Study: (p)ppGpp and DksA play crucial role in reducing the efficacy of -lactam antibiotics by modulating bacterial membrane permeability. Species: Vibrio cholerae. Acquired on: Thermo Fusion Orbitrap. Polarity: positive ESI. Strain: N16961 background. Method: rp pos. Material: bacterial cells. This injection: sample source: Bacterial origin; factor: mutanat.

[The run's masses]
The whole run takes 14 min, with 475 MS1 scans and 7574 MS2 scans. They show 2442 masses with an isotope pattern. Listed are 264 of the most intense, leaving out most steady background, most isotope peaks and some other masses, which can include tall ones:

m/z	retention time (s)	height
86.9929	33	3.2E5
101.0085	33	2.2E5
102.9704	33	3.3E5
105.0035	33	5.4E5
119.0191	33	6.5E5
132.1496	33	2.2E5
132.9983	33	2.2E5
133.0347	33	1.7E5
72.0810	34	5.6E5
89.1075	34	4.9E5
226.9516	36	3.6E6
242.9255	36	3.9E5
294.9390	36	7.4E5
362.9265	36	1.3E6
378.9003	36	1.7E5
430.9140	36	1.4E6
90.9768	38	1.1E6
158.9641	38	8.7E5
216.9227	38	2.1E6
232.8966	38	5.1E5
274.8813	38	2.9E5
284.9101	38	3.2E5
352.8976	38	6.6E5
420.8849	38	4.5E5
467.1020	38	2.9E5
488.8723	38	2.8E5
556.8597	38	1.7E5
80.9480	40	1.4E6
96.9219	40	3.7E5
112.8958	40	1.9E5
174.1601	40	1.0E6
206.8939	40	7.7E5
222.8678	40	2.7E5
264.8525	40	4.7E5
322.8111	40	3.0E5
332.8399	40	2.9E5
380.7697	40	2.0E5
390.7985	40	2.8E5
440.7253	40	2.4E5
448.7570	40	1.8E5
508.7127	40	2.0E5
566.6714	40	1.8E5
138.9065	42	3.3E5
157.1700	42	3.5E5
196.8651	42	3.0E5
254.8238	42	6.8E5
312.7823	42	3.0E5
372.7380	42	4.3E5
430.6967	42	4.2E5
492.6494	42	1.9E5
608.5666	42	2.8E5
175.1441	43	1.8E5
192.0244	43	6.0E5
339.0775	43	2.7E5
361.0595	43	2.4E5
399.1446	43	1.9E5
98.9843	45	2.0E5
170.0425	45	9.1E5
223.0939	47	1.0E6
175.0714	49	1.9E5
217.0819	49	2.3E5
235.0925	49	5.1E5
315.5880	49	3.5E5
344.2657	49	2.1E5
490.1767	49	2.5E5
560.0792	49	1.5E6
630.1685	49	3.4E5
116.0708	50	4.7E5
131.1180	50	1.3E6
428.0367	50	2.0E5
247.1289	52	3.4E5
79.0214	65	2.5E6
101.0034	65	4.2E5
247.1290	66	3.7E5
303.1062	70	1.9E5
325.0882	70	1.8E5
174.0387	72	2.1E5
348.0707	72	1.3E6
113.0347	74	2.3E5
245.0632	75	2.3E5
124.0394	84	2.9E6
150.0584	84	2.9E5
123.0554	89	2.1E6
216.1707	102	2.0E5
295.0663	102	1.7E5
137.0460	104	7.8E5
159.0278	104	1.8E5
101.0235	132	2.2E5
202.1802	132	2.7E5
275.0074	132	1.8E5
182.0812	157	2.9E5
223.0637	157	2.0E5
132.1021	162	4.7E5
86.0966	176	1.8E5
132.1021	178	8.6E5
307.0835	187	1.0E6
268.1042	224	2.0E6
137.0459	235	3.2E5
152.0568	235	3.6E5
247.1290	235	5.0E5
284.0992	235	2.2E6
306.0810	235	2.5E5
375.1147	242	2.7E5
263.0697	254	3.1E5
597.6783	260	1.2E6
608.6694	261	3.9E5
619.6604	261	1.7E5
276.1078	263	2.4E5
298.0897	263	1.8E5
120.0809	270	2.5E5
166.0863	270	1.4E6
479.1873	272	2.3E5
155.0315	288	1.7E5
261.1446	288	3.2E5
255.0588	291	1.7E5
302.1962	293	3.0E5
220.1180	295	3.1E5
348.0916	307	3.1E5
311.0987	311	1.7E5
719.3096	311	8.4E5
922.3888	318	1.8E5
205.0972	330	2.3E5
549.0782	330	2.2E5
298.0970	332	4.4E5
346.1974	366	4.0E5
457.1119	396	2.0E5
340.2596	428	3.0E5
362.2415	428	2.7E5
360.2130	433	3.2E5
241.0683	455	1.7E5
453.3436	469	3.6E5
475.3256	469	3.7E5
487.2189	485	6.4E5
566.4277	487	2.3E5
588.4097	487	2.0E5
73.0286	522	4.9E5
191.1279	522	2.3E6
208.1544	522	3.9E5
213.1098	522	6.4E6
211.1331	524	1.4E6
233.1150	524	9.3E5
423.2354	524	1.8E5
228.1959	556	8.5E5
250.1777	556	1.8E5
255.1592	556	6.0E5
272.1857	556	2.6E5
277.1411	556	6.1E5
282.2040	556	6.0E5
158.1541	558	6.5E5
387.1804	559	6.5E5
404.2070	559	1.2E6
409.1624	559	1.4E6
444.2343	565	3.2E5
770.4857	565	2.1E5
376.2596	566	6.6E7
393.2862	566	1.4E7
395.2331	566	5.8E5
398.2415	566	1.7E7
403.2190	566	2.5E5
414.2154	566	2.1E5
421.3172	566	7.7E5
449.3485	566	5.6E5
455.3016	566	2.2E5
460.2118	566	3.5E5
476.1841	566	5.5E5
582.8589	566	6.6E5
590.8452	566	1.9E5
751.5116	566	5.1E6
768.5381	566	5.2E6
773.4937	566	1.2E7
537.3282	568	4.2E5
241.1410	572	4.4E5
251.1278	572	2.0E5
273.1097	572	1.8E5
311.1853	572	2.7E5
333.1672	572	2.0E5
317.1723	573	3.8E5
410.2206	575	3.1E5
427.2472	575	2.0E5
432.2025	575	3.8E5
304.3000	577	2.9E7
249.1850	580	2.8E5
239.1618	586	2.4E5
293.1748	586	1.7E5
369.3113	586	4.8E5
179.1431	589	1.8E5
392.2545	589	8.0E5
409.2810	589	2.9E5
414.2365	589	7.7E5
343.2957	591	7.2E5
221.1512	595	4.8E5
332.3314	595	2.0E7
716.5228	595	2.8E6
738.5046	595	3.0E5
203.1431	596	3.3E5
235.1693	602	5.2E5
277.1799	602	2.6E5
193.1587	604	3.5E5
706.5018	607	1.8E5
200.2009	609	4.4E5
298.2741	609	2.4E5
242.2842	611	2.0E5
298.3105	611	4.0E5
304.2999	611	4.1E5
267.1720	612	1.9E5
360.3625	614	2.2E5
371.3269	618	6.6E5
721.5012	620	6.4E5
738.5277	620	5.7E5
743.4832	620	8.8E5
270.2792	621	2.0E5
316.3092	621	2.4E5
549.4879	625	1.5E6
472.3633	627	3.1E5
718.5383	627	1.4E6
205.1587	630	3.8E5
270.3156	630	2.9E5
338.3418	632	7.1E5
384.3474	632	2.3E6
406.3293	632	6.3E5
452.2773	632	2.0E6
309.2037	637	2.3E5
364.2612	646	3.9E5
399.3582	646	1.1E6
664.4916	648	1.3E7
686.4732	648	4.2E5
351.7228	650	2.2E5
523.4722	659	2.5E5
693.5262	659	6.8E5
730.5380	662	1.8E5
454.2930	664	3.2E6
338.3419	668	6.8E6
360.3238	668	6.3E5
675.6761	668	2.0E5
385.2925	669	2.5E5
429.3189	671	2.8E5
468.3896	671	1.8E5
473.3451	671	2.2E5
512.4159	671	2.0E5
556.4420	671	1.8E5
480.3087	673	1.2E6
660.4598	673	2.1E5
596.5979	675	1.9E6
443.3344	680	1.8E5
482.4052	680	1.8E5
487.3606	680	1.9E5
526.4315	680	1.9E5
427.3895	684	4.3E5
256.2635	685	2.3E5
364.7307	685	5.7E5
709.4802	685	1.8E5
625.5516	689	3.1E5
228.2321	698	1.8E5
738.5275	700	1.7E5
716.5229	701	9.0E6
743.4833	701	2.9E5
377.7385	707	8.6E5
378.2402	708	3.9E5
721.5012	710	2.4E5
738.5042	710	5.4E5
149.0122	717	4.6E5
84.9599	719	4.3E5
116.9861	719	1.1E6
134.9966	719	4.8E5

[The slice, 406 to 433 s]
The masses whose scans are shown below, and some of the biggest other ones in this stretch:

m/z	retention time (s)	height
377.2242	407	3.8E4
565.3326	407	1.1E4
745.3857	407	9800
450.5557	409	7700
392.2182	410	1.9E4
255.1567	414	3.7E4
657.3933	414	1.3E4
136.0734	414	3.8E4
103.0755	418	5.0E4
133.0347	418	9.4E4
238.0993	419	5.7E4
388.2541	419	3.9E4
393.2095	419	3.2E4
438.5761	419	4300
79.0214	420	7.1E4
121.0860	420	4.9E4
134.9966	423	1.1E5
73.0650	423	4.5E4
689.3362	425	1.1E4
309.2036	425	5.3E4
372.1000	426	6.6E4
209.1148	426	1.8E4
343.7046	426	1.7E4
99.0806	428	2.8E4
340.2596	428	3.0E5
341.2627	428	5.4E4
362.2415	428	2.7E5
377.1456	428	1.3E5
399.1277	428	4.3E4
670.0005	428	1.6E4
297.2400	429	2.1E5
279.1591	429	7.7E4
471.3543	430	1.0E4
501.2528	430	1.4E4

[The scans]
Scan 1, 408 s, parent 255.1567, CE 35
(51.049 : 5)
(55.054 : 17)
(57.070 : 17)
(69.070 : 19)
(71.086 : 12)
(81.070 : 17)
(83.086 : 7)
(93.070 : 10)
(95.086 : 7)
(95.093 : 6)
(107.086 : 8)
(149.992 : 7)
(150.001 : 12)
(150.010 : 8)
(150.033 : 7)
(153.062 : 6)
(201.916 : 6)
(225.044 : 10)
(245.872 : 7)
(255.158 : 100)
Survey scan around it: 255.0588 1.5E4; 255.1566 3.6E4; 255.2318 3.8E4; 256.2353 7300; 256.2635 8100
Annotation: Composition C12H24NaO4+; not identified further. This ion alone may not settle the call.
Peak assignments: 255.158: precursor; 107.086: C8H11+; 95.086: C7H11+; 93.070: C7H9+; 83.086: C6H11+; 81.070: C6H9+; 71.086: C5H11+; 69.070: C5H9+; 57.070: C4H9+; 55.054: C4H7+

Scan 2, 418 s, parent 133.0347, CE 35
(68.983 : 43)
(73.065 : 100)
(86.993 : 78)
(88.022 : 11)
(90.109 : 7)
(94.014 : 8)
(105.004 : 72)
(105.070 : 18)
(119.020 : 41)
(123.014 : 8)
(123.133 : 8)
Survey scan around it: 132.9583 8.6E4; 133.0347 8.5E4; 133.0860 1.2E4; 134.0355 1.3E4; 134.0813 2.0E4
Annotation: Likely magnesium adduct ion: MgC3H9O4+. The spectrum may be mixed.

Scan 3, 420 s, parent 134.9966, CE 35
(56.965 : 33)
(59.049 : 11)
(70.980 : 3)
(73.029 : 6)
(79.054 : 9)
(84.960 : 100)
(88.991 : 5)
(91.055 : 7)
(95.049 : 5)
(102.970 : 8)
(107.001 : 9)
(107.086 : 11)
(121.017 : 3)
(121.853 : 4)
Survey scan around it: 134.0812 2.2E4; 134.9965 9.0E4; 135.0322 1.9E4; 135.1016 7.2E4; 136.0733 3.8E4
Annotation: Likely calcium adduct ion: CaC2H7O4+. The spectrum may be mixed.

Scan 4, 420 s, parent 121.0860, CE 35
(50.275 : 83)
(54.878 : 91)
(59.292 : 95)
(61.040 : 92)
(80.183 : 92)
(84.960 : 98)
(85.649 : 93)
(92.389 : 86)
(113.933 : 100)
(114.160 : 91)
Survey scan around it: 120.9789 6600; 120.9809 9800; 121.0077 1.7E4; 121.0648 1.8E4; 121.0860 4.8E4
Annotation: Ion formula probably C5H13O3+. Much of the strong signal is not assigned to this ion. The spectrum may be mixed.

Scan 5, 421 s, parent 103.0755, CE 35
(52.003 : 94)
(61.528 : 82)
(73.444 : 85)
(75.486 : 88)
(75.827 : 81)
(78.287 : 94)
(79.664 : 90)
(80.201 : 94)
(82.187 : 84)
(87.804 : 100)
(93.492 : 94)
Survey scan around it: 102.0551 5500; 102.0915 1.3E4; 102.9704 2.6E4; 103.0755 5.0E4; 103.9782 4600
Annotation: Ion formula probably C5H11O2+. A better scan would help confirm this. Much of the strong signal is not assigned to this ion.

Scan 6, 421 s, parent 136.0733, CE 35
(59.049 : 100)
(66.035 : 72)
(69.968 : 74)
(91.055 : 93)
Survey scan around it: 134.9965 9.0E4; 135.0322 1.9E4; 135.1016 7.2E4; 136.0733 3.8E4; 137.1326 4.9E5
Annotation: Tentatively Caprolactam, OC1=NCCCCC1 (C6H11NO, [M+Na]+). This ion alone may not settle the call.
Peak assignments: 66.035: C4H4N+; 59.049: C3H7O+ (loss of C3H4NNa)

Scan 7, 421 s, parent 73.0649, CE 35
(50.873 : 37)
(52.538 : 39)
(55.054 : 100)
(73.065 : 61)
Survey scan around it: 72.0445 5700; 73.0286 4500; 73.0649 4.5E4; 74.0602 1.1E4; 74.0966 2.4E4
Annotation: Composition C4H9O+; not identified further. A better scan would help confirm this.
Ranked candidates for C4H8O [M+H]+: 0.13 2-methylpropanal, CC(C)C=O; 0.07 Butanone, CCC(C)=O; 0.04 Butanal, CCCC=O; 0.76 other
Peak assignments: 73.065: precursor; 55.054: C4H7+ (loss of H2O)

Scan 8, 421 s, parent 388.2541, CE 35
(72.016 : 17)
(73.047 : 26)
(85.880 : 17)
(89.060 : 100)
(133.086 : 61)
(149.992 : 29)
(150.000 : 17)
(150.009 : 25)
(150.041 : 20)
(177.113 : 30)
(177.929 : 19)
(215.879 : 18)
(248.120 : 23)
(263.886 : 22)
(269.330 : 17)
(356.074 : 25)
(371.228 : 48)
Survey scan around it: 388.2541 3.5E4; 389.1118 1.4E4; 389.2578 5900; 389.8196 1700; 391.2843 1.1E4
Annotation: Ion formula probably C16H38NO9+.
Peak assignments: 371.228: C16H35O9+ (loss of NH3); 177.113: C8H17O4+; 150.041: C4H8NO5+; 133.086: C6H13O3+; 89.060: C4H9O2+

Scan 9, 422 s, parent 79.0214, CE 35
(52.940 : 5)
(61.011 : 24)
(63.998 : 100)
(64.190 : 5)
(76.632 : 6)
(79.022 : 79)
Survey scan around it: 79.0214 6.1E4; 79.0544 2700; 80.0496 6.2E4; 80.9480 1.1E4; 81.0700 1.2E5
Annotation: Likely Dimethyl sulfoxide, C[S+](C)[O-] or a close isomer (C2H6OS, [M+H]+).
Ranked candidates for C2H6OS [M+H]+: 0.39 Dimethyl sulfoxide, C[S+](C)[O-]; 0.13 2-Mercaptoethanol, OCCS; 0.48 other
Peak assignments: 79.022: precursor; 61.011: C2H5S+ (loss of H2O)

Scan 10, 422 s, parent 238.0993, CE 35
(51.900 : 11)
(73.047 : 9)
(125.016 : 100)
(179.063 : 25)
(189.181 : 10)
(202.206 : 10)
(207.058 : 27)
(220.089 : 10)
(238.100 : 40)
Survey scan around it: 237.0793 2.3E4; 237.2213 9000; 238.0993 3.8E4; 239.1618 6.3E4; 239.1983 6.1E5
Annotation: C13H16ClNO, seen as [M+H]+; assigned to Ketamine, CNC1(c2ccccc2Cl)CCCCC1=O. Likely class: Benzene and substituted derivatives.
Ranked candidates for C13H16ClNO [M+H]+: 0.91 Ketamine, CNC1(c2ccccc2Cl)CCCCC1=O; 0.09 other
Peak assignments: 238.100: precursor; 220.089: C13H15ClN+ (loss of H2O); 207.058: C12H12ClO+ (loss of CH5N); 179.063: C11H12Cl+ (loss of C2H5NO); 125.016: C7H6Cl+ chlorobenzyl

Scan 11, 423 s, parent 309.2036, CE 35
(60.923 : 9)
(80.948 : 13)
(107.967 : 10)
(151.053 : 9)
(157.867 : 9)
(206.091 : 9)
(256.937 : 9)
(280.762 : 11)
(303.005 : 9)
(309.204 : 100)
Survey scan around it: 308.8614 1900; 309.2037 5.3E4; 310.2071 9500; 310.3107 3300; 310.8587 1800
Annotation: Composition C16H30NaO4+; not identified further. This ion alone may not settle the call.

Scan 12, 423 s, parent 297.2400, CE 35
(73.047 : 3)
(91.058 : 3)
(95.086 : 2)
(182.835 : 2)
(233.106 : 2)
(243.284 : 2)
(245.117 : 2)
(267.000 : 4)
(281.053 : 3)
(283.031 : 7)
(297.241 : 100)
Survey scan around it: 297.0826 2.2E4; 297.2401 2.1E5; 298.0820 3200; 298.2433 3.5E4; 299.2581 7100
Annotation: Composition C16H34NaO3+; not identified further. This ion alone may not settle the call.

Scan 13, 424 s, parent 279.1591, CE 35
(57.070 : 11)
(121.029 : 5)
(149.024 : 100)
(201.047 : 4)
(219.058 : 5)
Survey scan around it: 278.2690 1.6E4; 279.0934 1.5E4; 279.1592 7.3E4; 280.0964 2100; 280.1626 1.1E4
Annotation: Likely Dibutyl phthalate, CCCCOC(=O)c1ccccc1C(=O)OCCCC or a close isomer (C16H22O4, [M+H]+). Likely class: Benzene and substituted derivatives.
Peak assignments: 149.024: C8H5O3+; 121.029: C7H5O2+; 57.070: C4H9+

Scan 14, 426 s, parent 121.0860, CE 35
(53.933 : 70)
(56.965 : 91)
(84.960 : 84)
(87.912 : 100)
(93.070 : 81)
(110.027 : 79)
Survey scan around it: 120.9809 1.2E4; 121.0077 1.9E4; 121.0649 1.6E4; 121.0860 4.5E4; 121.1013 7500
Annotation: Ion formula probably C5H13O3+. A better scan would help confirm this. Much of the strong signal is not assigned to this ion. The spectrum may be mixed.

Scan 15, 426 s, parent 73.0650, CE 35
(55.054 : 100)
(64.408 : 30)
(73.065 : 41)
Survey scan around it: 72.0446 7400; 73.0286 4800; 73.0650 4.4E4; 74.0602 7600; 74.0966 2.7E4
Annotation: Composition C4H9O+; not identified further. A better scan would help confirm this.
Ranked candidates for C4H8O [M+H]+: 0.13 2-methylpropanal, CC(C)C=O; 0.07 Butanone, CCC(C)=O; 0.03 Butanal, CCCC=O; 0.77 other
Peak assignments: 73.065: precursor; 55.054: C4H7+ (loss of H2O)

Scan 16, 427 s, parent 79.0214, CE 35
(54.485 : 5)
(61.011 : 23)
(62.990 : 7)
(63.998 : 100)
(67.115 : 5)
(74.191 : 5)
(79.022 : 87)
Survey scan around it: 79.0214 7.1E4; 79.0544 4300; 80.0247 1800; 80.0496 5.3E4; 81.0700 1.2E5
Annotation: C2H6OS, seen as [M+H]+; assigned to Dimethyl sulfoxide, C[S+](C)[O-].
Ranked candidates for C2H6OS [M+H]+: 0.91 Dimethyl sulfoxide, C[S+](C)[O-]; 0.09 other
Peak assignments: 79.022: precursor; 62.990: CH3OS+ (loss of CH4); 61.011: C2H5S+ (loss of H2O)

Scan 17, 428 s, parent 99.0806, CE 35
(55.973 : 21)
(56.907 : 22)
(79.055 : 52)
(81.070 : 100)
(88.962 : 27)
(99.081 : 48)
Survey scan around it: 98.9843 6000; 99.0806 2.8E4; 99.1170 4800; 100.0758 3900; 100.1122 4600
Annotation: Likely formula C6H10O ([M+H]+, ion C6H11O+).

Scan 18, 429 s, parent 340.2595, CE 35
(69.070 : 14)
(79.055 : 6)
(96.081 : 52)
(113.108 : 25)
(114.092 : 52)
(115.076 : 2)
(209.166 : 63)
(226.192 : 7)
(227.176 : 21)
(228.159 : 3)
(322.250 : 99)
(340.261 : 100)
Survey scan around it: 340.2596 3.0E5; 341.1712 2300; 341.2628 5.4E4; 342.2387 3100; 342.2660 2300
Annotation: Likely O=C1CCCCCNC(=O)CCCCCNC(=O)CCCCCN1 (C18H33N3O3, [M+H]+). Likely class: Lactams.
Ranked candidates for C18H33N3O3 [M+H]+: 0.75 O=C1CCCCCNC(=O)CCCCCNC(=O)CCCCCN1; 0.25 other
Peak assignments: 340.261: precursor; 322.250: C18H32N3O2+ (loss of H2O); 227.176: C12H23N2O2+; 226.192: C12H24N3O+; 209.166: C12H21N2O+; 114.092: C6H12NO+; 113.108: C6H13N2+; 96.081: C6H10N+; 79.055: C6H7+; 69.070: C5H9+

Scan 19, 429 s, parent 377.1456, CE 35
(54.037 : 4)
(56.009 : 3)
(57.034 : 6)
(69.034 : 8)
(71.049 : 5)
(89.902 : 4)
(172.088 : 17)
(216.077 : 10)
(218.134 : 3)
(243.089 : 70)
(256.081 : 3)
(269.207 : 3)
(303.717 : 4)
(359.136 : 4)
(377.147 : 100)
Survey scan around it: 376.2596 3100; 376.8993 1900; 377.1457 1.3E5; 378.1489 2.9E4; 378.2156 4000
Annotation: Formula C17H20N4O6, ion [M+H]+. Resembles Riboflavin (Cc1cc2nc3c(=O)[nH]c(=O)nc-3n(CC(O)C(O)C(O)CO)c2cc1C) but not peak for peak; possibly an isomer.
Peak assignments: 377.147: precursor; 359.136: C17H19N4O5+ (loss of H2O); 243.089: C12H11N4O2+; 216.077: C11H10N3O2+; 172.088: C10H10N3+; 71.049: C4H7O+; 69.034: C4H5O+; 57.034: C3H5O+

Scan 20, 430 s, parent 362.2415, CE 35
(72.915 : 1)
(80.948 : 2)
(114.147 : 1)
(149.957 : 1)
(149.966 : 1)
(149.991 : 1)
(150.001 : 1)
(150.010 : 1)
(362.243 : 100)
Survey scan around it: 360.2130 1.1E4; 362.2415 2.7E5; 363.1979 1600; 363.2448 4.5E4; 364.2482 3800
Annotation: Elutes with scan 18, and together they fit one molecule, C18H33N3O3, as [M+H]+ there and [M+Na]+ here. So this ion is probably C18H33N3NaO3+.

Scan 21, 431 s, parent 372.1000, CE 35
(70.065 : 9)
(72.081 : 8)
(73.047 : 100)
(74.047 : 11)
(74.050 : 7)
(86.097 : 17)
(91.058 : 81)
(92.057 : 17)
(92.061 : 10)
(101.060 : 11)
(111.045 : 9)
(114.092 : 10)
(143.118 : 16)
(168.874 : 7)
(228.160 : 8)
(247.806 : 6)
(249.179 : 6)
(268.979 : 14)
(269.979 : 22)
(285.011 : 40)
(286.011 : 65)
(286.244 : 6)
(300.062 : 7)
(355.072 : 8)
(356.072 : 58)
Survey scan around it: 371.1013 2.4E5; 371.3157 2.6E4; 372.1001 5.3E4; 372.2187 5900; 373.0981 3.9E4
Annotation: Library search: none. Formula: undetermined. Low-mass fragments fit 143.118 C7H15N2O+, 114.092 C6H12NO+, 111.045 C6H7O2+, 101.060 C5H9O2+, 86.097 C5H12N+, 72.081 C4H10N+, 70.065 C4H8N+.

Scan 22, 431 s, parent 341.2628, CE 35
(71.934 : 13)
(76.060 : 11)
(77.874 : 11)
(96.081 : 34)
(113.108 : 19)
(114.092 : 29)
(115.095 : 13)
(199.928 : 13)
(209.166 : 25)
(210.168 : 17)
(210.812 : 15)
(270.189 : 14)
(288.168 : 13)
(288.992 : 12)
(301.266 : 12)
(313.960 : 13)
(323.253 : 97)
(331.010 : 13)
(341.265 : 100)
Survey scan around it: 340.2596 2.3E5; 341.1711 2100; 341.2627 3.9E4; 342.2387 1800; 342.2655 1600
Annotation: Ion formula probably C18H34N3O3+. What was isolated is the M+1 isotope of that ion.

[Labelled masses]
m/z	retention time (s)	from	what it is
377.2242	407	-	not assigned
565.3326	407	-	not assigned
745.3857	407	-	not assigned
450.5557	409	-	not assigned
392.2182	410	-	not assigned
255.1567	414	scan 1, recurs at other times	probably C12H24NaO4+ (perhaps background, or a peak's tail)
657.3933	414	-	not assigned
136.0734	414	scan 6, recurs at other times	tentatively Caprolactam, C6H11NO [M+Na]+, usually a lab contaminant (perhaps background, or a peak's tail)
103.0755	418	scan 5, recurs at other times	tentatively C5H11O2+ (the spectrum may be mixed) (perhaps background, or a peak's tail)
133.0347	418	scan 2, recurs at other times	probably a magnesium adduct ion (perhaps background, or a peak's tail)
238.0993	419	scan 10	Ketamine, C13H16ClNO [M+H]+
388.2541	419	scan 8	tentatively C16H38NO9+, in a PEG-type series, so probably a contaminant
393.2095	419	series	likely a PEG-type polymer or detergent, in a series 44.026 Da apart in neutral mass
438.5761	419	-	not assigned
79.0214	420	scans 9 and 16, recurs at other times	likely Dimethyl sulfoxide or an isomer, C2H6OS [M+H]+, usually a lab contaminant (perhaps background, or a peak's tail)
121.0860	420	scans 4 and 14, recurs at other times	tentatively C5H13O3+ (the spectrum may be mixed) (perhaps background, or a peak's tail)
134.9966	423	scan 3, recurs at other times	probably a calcium adduct ion (perhaps background, or a peak's tail)
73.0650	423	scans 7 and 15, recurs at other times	probably C4H9O+ (perhaps background, or a peak's tail)
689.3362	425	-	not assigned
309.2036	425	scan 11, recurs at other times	probably C16H30NaO4+ (perhaps background, or a peak's tail)
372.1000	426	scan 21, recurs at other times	not assigned (perhaps background, or a peak's tail)
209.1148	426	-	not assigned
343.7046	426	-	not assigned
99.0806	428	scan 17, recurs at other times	probably C6H10O [M+H]+ (perhaps background, or a peak's tail)
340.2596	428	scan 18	likely O=C1CCCCCNC(=O)CCCCCNC(=O)CCCCCN1, C18H33N3O3 [M+H]+, usually a lab contaminant
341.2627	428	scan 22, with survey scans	probably an isotope peak of 340.2596
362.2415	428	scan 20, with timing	probably [M+Na]+ of the molecule that gives 340.2596 (likely O=C1CCCCCNC(=O)CCCCCNC(=O)CCCCCN1), usually a lab contaminant
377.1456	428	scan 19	tentatively Riboflavin or an isomer, C17H20N4O6 [M+H]+
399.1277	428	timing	probably [M+Na]+ of the molecule that gives 377.1456 (tentatively Riboflavin or an isomer)
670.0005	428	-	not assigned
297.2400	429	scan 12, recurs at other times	probably C16H34NaO3+ (perhaps background, or a peak's tail)
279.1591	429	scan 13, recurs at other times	likely Dibutyl phthalate or an isomer, C16H22O4 [M+H]+, usually a lab contaminant (perhaps background, or a peak's tail)
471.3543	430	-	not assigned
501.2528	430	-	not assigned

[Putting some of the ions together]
- At 428 s, 2 masses probably come from one molecule, likely O=C1CCCCCNC(=O)CCCCCNC(=O)CCCCCN1 (C18H33N3O3), usually a lab contaminant: 340.2596 [M+H]+ and 362.2415 [M+Na]+.
- At 428 s, 2 masses probably come from one molecule, tentatively Riboflavin or an isomer (C17H20N4O6): 377.1456 [M+H]+ and 399.1277 [M+Na]+.